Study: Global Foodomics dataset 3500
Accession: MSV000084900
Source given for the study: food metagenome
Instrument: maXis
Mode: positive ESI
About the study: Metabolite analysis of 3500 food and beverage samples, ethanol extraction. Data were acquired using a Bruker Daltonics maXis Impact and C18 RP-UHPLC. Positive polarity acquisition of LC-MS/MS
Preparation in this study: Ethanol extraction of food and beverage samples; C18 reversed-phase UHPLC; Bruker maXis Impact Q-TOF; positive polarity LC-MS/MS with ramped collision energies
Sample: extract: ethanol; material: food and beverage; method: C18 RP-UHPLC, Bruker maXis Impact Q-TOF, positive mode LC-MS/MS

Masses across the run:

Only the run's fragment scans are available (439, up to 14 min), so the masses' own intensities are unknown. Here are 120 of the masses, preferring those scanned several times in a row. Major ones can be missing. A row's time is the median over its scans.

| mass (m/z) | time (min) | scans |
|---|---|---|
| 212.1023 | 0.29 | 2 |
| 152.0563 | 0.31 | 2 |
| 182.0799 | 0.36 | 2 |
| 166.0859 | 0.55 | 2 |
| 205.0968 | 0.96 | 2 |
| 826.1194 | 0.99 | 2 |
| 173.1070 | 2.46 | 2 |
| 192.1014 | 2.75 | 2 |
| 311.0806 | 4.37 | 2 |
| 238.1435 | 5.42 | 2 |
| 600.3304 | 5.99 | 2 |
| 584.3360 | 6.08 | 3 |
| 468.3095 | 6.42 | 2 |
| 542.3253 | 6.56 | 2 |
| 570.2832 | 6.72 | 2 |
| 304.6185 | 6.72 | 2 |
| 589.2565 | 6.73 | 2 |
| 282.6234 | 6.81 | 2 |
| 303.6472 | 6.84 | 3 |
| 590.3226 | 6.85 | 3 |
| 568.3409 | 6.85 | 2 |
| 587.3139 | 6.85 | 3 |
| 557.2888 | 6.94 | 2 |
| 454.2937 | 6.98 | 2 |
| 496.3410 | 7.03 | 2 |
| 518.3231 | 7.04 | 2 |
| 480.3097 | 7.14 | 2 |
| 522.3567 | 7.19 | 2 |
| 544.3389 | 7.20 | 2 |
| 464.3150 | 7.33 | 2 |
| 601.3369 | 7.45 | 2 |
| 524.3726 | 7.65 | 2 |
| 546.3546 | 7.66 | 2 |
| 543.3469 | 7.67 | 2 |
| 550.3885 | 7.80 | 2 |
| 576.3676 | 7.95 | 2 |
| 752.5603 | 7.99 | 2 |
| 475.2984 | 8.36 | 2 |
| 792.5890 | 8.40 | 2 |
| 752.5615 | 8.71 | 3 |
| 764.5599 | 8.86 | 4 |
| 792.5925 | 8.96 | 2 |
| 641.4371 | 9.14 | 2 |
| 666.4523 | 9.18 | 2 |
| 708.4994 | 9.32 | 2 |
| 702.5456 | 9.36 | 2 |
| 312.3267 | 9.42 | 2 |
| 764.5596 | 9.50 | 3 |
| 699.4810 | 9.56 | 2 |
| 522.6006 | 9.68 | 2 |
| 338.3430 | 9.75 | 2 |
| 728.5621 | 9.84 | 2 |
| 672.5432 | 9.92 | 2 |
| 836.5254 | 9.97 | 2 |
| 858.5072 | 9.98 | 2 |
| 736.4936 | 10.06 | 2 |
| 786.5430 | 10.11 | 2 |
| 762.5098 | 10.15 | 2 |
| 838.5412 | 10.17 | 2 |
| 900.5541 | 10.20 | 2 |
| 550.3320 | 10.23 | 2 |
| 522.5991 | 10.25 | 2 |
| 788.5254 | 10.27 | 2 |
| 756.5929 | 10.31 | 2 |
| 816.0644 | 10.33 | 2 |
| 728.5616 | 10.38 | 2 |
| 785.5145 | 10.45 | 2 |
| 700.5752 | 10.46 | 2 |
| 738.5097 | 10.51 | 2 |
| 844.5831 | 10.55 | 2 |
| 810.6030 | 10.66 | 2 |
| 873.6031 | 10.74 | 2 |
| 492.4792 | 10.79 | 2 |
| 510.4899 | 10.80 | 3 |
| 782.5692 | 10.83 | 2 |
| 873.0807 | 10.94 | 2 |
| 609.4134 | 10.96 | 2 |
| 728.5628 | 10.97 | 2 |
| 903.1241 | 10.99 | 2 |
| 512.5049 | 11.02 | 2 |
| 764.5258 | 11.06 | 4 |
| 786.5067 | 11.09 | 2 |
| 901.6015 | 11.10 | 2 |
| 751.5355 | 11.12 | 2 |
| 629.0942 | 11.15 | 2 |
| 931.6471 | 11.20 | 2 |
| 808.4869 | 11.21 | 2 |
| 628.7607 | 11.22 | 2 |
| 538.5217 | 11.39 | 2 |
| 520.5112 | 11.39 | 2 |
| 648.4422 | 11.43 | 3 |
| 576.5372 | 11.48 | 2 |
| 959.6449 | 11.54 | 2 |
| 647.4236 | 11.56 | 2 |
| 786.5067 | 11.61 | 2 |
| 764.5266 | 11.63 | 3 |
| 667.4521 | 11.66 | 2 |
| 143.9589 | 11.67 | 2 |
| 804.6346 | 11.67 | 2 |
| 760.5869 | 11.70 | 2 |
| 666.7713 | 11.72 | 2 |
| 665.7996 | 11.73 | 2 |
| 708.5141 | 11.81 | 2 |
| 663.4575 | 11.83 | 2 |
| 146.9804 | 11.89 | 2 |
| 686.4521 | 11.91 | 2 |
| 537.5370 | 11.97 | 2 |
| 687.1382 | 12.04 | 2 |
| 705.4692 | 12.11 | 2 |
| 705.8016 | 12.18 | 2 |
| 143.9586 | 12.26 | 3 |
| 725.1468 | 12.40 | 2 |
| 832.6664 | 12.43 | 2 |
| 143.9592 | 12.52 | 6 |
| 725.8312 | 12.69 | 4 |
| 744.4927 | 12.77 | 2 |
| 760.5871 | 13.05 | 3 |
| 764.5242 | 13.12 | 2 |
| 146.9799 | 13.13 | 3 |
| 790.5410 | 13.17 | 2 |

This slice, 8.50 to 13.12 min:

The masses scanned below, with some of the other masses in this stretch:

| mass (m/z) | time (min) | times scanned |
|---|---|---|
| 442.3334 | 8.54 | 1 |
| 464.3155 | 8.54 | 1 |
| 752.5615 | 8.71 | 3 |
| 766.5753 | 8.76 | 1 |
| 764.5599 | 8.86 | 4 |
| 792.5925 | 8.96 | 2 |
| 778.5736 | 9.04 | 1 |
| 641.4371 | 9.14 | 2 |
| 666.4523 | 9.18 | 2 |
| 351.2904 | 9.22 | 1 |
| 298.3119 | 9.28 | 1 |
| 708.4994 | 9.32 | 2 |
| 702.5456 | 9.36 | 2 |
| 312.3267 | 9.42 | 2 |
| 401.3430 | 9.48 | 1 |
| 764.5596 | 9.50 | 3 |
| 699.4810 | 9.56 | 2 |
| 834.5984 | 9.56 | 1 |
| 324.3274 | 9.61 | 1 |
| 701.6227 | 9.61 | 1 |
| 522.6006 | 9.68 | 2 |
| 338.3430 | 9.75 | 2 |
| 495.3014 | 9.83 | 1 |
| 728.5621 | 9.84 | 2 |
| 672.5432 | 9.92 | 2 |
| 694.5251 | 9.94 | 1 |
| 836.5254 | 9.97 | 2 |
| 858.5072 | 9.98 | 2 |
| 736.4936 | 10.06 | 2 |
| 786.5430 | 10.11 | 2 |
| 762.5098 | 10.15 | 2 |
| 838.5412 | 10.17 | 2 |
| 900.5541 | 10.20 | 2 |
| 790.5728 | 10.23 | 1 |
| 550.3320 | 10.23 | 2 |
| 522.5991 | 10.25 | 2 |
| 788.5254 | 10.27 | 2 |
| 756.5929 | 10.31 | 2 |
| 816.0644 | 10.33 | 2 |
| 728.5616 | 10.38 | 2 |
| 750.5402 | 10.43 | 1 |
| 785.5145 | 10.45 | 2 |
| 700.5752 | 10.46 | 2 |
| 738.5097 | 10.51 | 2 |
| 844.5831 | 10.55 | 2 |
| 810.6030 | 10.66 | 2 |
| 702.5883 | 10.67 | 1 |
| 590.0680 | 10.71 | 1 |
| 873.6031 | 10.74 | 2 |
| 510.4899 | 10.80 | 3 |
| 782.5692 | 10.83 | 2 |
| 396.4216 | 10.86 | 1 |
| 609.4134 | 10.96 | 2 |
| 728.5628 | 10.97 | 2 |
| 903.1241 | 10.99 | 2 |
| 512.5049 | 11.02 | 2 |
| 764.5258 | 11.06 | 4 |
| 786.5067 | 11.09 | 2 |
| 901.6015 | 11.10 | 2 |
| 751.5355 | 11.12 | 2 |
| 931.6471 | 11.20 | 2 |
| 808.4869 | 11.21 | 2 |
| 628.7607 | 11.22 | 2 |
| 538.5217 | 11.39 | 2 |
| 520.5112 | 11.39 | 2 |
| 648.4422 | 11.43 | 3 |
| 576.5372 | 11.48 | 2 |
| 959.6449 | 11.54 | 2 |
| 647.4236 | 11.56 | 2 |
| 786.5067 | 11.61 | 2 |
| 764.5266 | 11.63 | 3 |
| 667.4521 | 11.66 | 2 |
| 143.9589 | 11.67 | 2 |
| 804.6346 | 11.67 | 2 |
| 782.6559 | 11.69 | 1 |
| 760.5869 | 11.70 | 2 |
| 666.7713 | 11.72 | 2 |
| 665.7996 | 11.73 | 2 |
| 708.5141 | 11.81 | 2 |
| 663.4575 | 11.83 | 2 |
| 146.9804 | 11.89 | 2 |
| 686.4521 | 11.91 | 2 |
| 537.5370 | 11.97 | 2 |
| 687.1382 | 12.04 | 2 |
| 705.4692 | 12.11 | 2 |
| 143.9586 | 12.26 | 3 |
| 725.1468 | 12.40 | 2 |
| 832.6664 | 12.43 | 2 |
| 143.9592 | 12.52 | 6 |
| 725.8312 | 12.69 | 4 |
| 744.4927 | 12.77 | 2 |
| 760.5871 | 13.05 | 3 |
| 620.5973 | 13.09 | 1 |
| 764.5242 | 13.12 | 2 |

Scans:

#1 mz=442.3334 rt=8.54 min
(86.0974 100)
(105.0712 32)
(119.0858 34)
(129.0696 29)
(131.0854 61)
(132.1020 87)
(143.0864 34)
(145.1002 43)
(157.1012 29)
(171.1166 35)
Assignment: C28H43NO3, seen as [M+H]+: FA 22:6 amide of leucine.
Peak assignments:
- m/z 86.0974 C5H12N+
- m/z 119.0858 C9H11+
- m/z 129.0696 C10H9+
- m/z 131.0854 C10H11+
- m/z 132.1020 C6H14NO2+
- m/z 143.0864 C11H11+
- m/z 145.1002 C11H13+
- m/z 157.1012 C12H13+
- m/z 171.1166 C13H15+

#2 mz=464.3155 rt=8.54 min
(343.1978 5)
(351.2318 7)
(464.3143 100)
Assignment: Elutes with scan 1, and together they fit one molecule, C28H43NO3, as [M+H]+ there and [M+Na]+ here. A weak lead: FA 22:6 amide of norleucine, C28H43NO3, [M+Na]+. This ion alone may not settle the call. (p = 0.52)

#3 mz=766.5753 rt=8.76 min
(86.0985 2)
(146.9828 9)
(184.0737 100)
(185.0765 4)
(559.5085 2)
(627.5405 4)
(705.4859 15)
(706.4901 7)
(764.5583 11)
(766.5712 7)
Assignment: Ion formula C44H81NO7P+; adduct and structure open. (p = 0.97) Likely class: Glycerophospholipids. A better scan would help confirm this.

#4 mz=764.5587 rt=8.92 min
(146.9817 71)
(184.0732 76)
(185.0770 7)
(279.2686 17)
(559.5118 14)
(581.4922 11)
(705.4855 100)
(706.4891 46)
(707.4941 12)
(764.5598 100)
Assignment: Best ion formula, uncertain: C42H80NNaO7P+. (p = 0.64).
Peak assignments:
- m/z 146.9817 C2H5NaO4P+
- m/z 279.2686 C19H35O+
- m/z 705.4855 C39H71NaO7P+ loss of C3H9N
- m/z 764.5598 C42H80NNaO7P+ (precursor)

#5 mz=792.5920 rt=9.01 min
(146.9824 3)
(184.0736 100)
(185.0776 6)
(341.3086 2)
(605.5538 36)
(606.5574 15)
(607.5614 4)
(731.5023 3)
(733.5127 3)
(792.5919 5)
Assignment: Likely formula C46H82NO7P ([M+H]+, ion C46H83NO7P+). A better scan would help confirm this. (p = 0.80)

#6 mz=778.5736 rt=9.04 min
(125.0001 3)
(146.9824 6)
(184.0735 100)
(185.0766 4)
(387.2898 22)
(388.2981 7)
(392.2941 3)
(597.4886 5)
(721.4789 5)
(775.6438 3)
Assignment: Best ion formula, uncertain: C45H81NO7P+.
Peak assignments:
- m/z 387.2898 C25H39O3+

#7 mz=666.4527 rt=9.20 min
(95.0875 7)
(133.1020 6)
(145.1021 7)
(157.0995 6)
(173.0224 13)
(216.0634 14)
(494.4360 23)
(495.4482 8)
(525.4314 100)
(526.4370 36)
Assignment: A weak lead: LPE 32:6, C37H64NO7P, [M+H]+. (p = 0.53).
Peak assignments:
- m/z 133.1020 C10H13+
- m/z 145.1021 C11H13+
- m/z 216.0634 C5H15NO6P+
- m/z 525.4314 C35H57O3+

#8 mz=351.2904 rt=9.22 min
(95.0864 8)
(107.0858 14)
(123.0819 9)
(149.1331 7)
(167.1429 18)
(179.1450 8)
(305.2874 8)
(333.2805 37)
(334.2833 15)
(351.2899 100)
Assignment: [M+H]+ of C22H38O3; a weak lead is 3,4-Dimethyl-5-pentyl-2-furanundecanoic acid, CCCCCc1oc(CCCCCCCCCCC(=O)O)c(C)c1C or something close to it. A better scan would help confirm this. (p = 0.57).
Peak assignments:
- m/z 95.0864 C7H11+
- m/z 107.0858 C8H11+
- m/z 149.1331 C11H17+
- m/z 167.1429 C11H19O+
- m/z 333.2805 C22H37O2+ loss of H2O
- m/z 351.2899 C22H39O3+ (precursor)

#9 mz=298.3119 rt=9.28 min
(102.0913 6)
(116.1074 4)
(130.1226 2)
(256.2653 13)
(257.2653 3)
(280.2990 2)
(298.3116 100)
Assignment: Likely formula C19H39NO ([M+H]+, ion C19H40NO+). (p = 0.97). Likely class: Fatty Acyls.
Candidates for C19H39NO [M+H]+, with the chance of each:
- 0.15 Hexadecanoic acid propylamide, CCCCCCCCCCCCCCCC(=O)NCCC
- 0.09 Palmitoylisopropylamide, CCCCCCCCCCCCCCCC(=O)NC(C)C
- 0.76 other
Peak assignments:
- m/z 102.0913 C5H12NO+
- m/z 116.1074 C6H14NO+
- m/z 130.1226 C7H16NO+
- m/z 256.2653 C16H34NO+ loss of C3H6
- m/z 280.2990 C19H38N+ loss of H2O
- m/z 298.3116 C19H40NO+ (precursor)

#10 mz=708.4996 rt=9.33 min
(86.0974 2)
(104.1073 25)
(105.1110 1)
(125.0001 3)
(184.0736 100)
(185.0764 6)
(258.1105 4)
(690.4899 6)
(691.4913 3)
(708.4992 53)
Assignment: [M+H]+ of PC O-32:6, C40H70NO7P (rule-based lipid annotation).
Peak assignments:
- m/z 104.1073 C5H14NO+
- m/z 690.4899 C40H69NO6P+ loss of H2O
- m/z 708.4992 C40H71NO7P+ (precursor)

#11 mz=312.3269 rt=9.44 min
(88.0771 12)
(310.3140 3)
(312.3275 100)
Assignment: Ion formula C20H42NO+; adduct and structure open. A better scan would help confirm this.

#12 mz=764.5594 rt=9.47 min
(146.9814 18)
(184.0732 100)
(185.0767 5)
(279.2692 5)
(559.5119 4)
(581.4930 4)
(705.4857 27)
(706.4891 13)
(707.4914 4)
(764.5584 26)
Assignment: Best ion formula, uncertain: C42H80NNaO7P+. (p = 0.64).
Peak assignments:
- m/z 146.9814 C2H5NaO4P+
- m/z 279.2692 C19H35O+
- m/z 705.4857 C39H71NaO7P+ loss of C3H9N
- m/z 764.5584 C42H80NNaO7P+ (precursor)

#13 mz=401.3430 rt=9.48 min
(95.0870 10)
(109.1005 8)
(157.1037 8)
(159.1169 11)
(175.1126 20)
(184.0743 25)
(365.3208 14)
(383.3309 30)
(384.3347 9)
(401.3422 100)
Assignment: Neutral losses: H2O to 383.3309, 2 H2O to 365.3208. Fragments with one fitting formula: 159.1169 C12H15+.

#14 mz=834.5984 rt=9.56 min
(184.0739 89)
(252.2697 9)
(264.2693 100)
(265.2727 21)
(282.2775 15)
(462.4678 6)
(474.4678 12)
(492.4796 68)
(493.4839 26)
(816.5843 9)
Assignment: PC 40:6, C48H84NO8P, [M+H]+; phosphatidylcholine by its class-specific fragments.
Peak assignments:
- m/z 252.2697 C17H34N+
- m/z 264.2693 C18H34N+
- m/z 282.2775 C18H36NO+
- m/z 462.4678 C31H60NO+
- m/z 474.4678 C32H60NO+
- m/z 492.4796 C32H62NO2+
- m/z 816.5843 C48H83NO7P+ loss of H2O

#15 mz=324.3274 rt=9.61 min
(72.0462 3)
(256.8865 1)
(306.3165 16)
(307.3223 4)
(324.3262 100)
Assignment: Likely formula C21H41NO ([M+H]+, ion C21H42NO+). (p = 0.76).
Peak assignments:
- m/z 306.3165 C21H40N+ loss of H2O
- m/z 324.3262 C21H42NO+ (precursor)

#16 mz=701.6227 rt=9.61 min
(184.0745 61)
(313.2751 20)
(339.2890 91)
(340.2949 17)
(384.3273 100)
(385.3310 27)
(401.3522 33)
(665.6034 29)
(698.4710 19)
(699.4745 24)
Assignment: Neutral losses: 2 H2O to 665.6034.

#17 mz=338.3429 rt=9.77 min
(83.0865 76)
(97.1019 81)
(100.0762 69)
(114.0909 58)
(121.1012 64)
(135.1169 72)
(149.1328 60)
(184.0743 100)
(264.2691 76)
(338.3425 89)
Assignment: Fragments with one fitting formula: 135.1169 C10H15+, 121.1012 C9H13+, 100.0762 C5H10NO+, 97.1019 C7H13+, 83.0865 C6H11+.

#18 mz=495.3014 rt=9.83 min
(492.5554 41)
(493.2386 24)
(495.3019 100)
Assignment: Best ion formula, uncertain: C33H39N2O2+. A better scan would help confirm this.

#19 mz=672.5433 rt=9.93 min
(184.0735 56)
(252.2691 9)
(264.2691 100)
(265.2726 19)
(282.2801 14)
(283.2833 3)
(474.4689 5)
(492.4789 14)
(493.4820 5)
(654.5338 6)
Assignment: Level 3: HexCer 18:1;O2/14:0 | C38H73NO8 | [M+H]+.
Peak assignments:
- m/z 252.2691 C17H34N+
- m/z 264.2691 C18H34N+
- m/z 282.2801 C18H36NO+
- m/z 474.4689 C32H60NO+
- m/z 492.4789 C32H62NO2+
- m/z 654.5338 C38H72NO7+ loss of H2O

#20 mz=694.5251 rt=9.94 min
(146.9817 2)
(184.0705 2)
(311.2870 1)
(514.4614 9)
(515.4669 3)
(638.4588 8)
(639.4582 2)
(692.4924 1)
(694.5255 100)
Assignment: Appears at about the same time as scan 19, and together they fit one molecule, C38H73NO8, as [M+H]+ there and [M+Na]+ here. The ion is then C38H73NNaO8+.
Peak assignments:
- m/z 514.4614 C32H61NNaO2+
- m/z 638.4588 C34H65NNaO8+ loss of C4H8
- m/z 694.5255 C38H73NNaO8+ (precursor)

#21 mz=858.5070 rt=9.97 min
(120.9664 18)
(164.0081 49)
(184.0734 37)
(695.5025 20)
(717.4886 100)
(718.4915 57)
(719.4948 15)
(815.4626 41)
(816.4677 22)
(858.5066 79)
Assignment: Best ion formula, uncertain: C49H74NNaO8P+. (p = 0.54).
Peak assignments:
- m/z 164.0081 C2H8NNaO4P+
- m/z 815.4626 C47H69NaO8P+ loss of C2H5N
- m/z 816.4677 C47H70NaO8P+•
- m/z 858.5066 C49H74NNaO8P+ (precursor)

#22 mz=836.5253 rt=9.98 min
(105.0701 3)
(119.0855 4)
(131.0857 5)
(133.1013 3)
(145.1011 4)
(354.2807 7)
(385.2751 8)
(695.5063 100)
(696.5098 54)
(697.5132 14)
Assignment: Fragments are those of a phosphatidylethanolamine. Mass fits PE 44:12, C49H74NO8P, as [M+H]+. Only the total of carbons and double bonds is known.
Peak assignments:
- m/z 131.0857 C10H11+
- m/z 354.2807 C24H36NO+
- m/z 385.2751 C25H37O3+
- m/z 695.5063 C47H67O4+
- m/z 696.5098 C43H71NO4P+

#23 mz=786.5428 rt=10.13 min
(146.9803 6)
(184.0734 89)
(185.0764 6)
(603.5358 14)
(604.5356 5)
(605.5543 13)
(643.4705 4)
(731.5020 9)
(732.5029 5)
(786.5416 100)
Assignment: Best ion formula, uncertain: C46H77NO7P+. A better scan would help confirm this. (p = 0.60).
Peak assignments:
- m/z 603.5358 C39H71O4+
- m/z 731.5020 C43H72O7P+ loss of C3H5N
- m/z 786.5416 C46H77NO7P+ (precursor)

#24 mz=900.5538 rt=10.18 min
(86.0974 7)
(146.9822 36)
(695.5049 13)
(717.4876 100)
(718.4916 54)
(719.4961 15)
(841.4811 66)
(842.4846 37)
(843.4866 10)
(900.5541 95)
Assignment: Probably PC 44:12, C52H80NO8P, as [M+Na]+. (p = 0.85).
Peak assignments:
- m/z 86.0974 C5H12N+
- m/z 146.9822 C2H5NaO4P+
- m/z 841.4811 C49H71NaO8P+ loss of C3H9N
- m/z 842.4846 C49H72NaO8P+•
- m/z 900.5541 C52H80NNaO8P+ (precursor)

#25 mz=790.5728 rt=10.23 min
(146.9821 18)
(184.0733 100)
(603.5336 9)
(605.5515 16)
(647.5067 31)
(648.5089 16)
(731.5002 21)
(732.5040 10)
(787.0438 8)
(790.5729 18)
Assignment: Best ion formula, uncertain: C44H82NNaO7P+. (p = 0.74).
Peak assignments:
- m/z 146.9821 C2H5NaO4P+
- m/z 647.5067 C43H67O4+
- m/z 731.5002 C41H73NaO7P+ loss of C3H9N
- m/z 790.5729 C44H82NNaO7P+ (precursor)

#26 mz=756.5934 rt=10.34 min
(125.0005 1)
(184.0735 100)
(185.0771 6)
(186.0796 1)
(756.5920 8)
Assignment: Best ion formula, uncertain: C43H83NO7P+.

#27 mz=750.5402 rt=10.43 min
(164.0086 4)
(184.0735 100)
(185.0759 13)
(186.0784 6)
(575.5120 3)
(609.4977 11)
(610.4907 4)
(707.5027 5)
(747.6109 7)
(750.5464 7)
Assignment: Best ion formula, uncertain: C43H77NO7P+. A better scan would help confirm this. (p = 0.66).
Peak assignments:
- m/z 609.4977 C37H70O4P+
- m/z 707.5027 C41H72O7P+ loss of C2H5N
- m/z 750.5464 C43H77NO7P+ (precursor)

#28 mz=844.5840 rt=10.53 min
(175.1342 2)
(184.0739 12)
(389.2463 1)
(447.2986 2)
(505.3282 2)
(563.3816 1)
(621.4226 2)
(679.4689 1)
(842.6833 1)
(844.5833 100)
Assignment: Best ion formula, uncertain: C47H84NNaO8P+. This ion alone may not settle the call. (p = 0.80).
Peak assignments:
- m/z 447.2986 C25H45NaO3P+
- m/z 563.3816 C31H57NaO5P+
- m/z 621.4226 C34H63NaO6P+
- m/z 844.5833 C47H84NNaO8P+ (precursor)

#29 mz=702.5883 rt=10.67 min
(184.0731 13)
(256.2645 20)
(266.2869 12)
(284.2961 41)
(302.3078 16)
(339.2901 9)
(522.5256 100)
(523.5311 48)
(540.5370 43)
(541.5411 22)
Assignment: A weak lead: HexCer 34:0;O2, C40H79NO8, [M+H]+. (p = 0.64).
Peak assignments:
- m/z 256.2645 C16H34NO+
- m/z 284.2961 C18H38NO+
- m/z 339.2901 C21H39O3+
- m/z 522.5256 C34H68NO2+
- m/z 540.5370 C34H70NO3+

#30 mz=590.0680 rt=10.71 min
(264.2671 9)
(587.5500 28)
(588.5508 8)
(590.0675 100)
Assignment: Likely inorganic or metal-containing ion. A better scan would help confirm this. (p = 0.77)

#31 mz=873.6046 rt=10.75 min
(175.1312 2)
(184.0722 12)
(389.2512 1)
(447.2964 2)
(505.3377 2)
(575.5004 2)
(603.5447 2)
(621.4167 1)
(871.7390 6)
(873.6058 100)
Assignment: Unassigned.

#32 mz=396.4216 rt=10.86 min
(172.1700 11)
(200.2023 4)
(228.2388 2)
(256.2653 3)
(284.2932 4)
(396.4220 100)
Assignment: Ion formula C26H54NO+; adduct and structure open. A better scan would help confirm this. (p = 0.95).
Candidates for C26H53NO [M+H]+, with the chance of each:
- 0.32 N-hexadecyldecanamide, CCCCCCCCCCCCCCCCNC(=O)CCCCCCCCC
- 0.16 N-decylhexadecanamide, CCCCCCCCCCCCCCCC(=O)NCCCCCCCCCC
- 0.03 CC(C)(C)CCCCCC(=O)NC(CC(C)(C)C)(CC(C)(C)C)CC(C)(C)C
- 0.49 other
Peak assignments:
- m/z 172.1700 C10H22NO+
- m/z 200.2023 C12H26NO+
- m/z 256.2653 C16H34NO+
- m/z 284.2932 C18H38NO+
- m/z 396.4220 C26H54NO+ (precursor)

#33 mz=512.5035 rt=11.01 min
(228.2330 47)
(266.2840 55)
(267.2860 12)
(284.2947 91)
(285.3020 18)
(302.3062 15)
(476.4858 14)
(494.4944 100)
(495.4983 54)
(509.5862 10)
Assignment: Tentative: Cer 32:0;O2 (C32H65NO3, [M+H]+).
Peak assignments:
- m/z 228.2330 C14H30NO+
- m/z 266.2840 C18H36N+
- m/z 284.2947 C18H38NO+
- m/z 302.3062 C18H40NO2+
- m/z 476.4858 C32H62NO+ loss of 2 H2O
- m/z 494.4944 C32H64NO2+ loss of H2O

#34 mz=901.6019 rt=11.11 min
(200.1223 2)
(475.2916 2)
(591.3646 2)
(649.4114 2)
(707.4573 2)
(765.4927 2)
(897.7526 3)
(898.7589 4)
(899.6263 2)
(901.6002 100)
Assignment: Not annotated.

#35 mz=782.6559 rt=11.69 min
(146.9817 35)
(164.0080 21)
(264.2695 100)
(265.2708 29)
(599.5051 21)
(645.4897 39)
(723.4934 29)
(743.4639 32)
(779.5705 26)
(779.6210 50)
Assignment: The fragments point to hexosylceramide: HexCer 18:1;O2/22:1, C46H87NO8, [M+H]+.
Peak assignments:
- m/z 264.2695 C18H34N+

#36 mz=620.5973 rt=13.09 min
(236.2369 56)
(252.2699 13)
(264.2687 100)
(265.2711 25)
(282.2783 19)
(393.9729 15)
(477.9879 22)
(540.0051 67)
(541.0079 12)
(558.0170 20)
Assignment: Lipid: Cer 40:2;O2 (C40H77NO3, [M+H]+).
Peak assignments:
- m/z 236.2369 C16H30N+
- m/z 252.2699 C17H34N+
- m/z 264.2687 C18H34N+
- m/z 282.2783 C18H36NO+

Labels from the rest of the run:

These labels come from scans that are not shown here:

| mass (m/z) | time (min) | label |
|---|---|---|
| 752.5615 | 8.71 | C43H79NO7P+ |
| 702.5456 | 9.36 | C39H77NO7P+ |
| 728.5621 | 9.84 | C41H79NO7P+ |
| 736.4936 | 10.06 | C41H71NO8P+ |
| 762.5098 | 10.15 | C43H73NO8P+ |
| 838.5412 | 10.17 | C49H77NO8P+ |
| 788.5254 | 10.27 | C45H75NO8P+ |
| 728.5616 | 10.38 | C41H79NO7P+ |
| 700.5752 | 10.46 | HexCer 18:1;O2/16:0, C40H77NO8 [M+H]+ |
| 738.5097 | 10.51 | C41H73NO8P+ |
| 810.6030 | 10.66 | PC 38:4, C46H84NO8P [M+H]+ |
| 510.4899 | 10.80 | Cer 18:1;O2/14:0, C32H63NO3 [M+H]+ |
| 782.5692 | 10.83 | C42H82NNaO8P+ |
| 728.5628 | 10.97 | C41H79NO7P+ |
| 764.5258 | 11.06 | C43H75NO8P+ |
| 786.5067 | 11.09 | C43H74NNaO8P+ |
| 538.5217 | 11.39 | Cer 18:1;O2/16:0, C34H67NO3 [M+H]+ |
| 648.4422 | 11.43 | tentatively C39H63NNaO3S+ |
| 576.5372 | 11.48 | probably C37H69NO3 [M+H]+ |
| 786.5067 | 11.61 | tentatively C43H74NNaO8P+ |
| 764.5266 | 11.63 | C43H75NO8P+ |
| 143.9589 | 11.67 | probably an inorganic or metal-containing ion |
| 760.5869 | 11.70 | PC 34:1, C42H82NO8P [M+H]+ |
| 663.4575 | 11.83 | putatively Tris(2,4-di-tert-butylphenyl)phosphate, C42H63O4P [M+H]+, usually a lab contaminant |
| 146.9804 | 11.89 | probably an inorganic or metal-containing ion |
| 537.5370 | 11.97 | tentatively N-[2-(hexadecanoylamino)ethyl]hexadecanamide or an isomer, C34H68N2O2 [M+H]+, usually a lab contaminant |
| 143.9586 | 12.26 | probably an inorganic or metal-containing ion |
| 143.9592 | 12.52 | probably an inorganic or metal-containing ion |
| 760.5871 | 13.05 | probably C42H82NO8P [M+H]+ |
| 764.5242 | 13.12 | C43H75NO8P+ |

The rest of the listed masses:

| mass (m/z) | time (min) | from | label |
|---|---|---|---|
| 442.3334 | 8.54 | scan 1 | putatively FA 22:6 amide of leucine, C28H43NO3 [M+H]+ |
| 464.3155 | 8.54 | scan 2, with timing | probably [M+Na]+ of the molecule that gives 442.3334 (putatively FA 22:6 amide of leucine) |
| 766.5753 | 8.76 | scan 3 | probably C44H81NO7P+ |
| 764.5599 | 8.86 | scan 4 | tentatively C42H80NNaO7P+ |
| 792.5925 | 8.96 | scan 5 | probably C46H82NO7P [M+H]+ |
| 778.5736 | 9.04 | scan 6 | tentatively C45H81NO7P+ |
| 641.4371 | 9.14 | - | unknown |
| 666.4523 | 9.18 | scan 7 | tentatively LPE 32:6, C37H64NO7P [M+H]+ |
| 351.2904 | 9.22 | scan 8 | tentatively 3,4-Dimethyl-5-pentyl-2-furanundecanoic acid or an isomer, C22H38O3 [M+H]+ |
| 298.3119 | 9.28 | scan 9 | probably C19H39NO [M+H]+ |
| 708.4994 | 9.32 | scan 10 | PC O-32:6, C40H70NO7P [M+H]+ |
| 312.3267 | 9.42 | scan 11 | probably C20H42NO+ |
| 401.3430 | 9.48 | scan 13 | unknown |
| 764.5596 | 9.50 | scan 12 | tentatively C42H80NNaO7P+ |
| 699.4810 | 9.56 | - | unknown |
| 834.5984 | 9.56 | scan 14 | PC 40:6, C48H84NO8P [M+H]+ |
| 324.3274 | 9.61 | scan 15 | probably C21H41NO [M+H]+ |
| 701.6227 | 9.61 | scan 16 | unknown |
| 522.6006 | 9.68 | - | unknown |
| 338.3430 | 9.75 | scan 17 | unknown |
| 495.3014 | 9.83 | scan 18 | tentatively C33H39N2O2+ |
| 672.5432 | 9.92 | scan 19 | HexCer 18:1;O2/14:0, C38H73NO8 [M+H]+ |
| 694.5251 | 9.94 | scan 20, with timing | probably [M+Na]+ of the molecule that gives 672.5432 (HexCer 18:1;O2/14:0) |
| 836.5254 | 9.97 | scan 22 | PE 44:12, C49H74NO8P [M+H]+ |
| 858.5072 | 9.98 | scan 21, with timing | probably [M+Na]+ of the molecule that gives 836.5254 (PE 44:12) |
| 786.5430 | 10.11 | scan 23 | tentatively C46H77NO7P+ |
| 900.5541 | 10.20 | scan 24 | likely PC 44:12, C52H80NO8P [M+Na]+ |
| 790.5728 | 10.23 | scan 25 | tentatively C44H82NNaO7P+ |
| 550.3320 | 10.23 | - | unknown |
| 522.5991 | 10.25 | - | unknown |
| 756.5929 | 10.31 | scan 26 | tentatively C43H83NO7P+ |
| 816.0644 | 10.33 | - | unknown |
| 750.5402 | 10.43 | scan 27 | tentatively C43H77NO7P+ |
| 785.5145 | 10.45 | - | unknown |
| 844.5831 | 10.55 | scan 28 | tentatively C47H84NNaO8P+ |
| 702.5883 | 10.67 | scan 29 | tentatively HexCer 34:0;O2, C40H79NO8 [M+H]+ |
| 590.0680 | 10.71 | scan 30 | probably an inorganic or metal-containing ion |
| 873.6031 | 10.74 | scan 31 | unknown |
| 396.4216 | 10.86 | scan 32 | probably C26H54NO+ |
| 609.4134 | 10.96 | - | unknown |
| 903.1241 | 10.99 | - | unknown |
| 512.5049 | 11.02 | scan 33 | tentatively Cer 32:0;O2 or an isomer, C32H65NO3 [M+H]+ |
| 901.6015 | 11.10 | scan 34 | unknown |
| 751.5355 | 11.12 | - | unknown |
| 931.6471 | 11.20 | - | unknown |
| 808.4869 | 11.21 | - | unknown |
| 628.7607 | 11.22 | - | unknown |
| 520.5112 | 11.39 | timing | probably [M+H-H2O]+ of the molecule that gives 538.5217 (Cer 18:1;O2/16:0) |
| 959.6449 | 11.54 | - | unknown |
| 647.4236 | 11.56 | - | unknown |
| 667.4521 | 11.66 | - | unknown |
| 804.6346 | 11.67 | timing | probably [M+Na]+ of the molecule that gives 782.6559 (HexCer 18:1;O2/22:1) |
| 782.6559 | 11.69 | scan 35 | HexCer 18:1;O2/22:1, C46H87NO8 [M+H]+ |
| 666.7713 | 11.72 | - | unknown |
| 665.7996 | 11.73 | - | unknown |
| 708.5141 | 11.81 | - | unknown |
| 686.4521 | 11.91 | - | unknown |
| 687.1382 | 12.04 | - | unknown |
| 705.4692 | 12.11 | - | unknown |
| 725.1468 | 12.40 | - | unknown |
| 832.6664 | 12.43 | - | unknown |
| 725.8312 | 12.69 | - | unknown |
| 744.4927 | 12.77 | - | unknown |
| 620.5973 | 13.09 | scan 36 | Cer 40:2;O2, C40H77NO3 [M+H]+ |

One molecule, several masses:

- At 8.54 min, 2 masses probably come from one molecule, putatively FA 22:6 amide of leucine (C28H43NO3): 442.3334 [M+H]+ and 464.3155 [M+Na]+.
- At 9.92 min, 2 masses probably come from one molecule, HexCer 18:1;O2/14:0 (C38H73NO8): 672.5432 [M+H]+ and 694.5251 [M+Na]+.
- At 9.97 min, 2 masses probably come from one molecule, PE 44:12 (C49H74NO8P): 836.5254 [M+H]+ and 858.5072 [M+Na]+.
- At 11.39 min, 2 masses probably come from one molecule, Cer 18:1;O2/16:0 (C34H67NO3): 538.5217 [M+H]+ and 520.5112 [M+H-H2O]+.
- At 11.69 min, 2 masses probably come from one molecule, HexCer 18:1;O2/22:1 (C46H87NO8): 782.6559 [M+H]+ and 804.6346 [M+Na]+.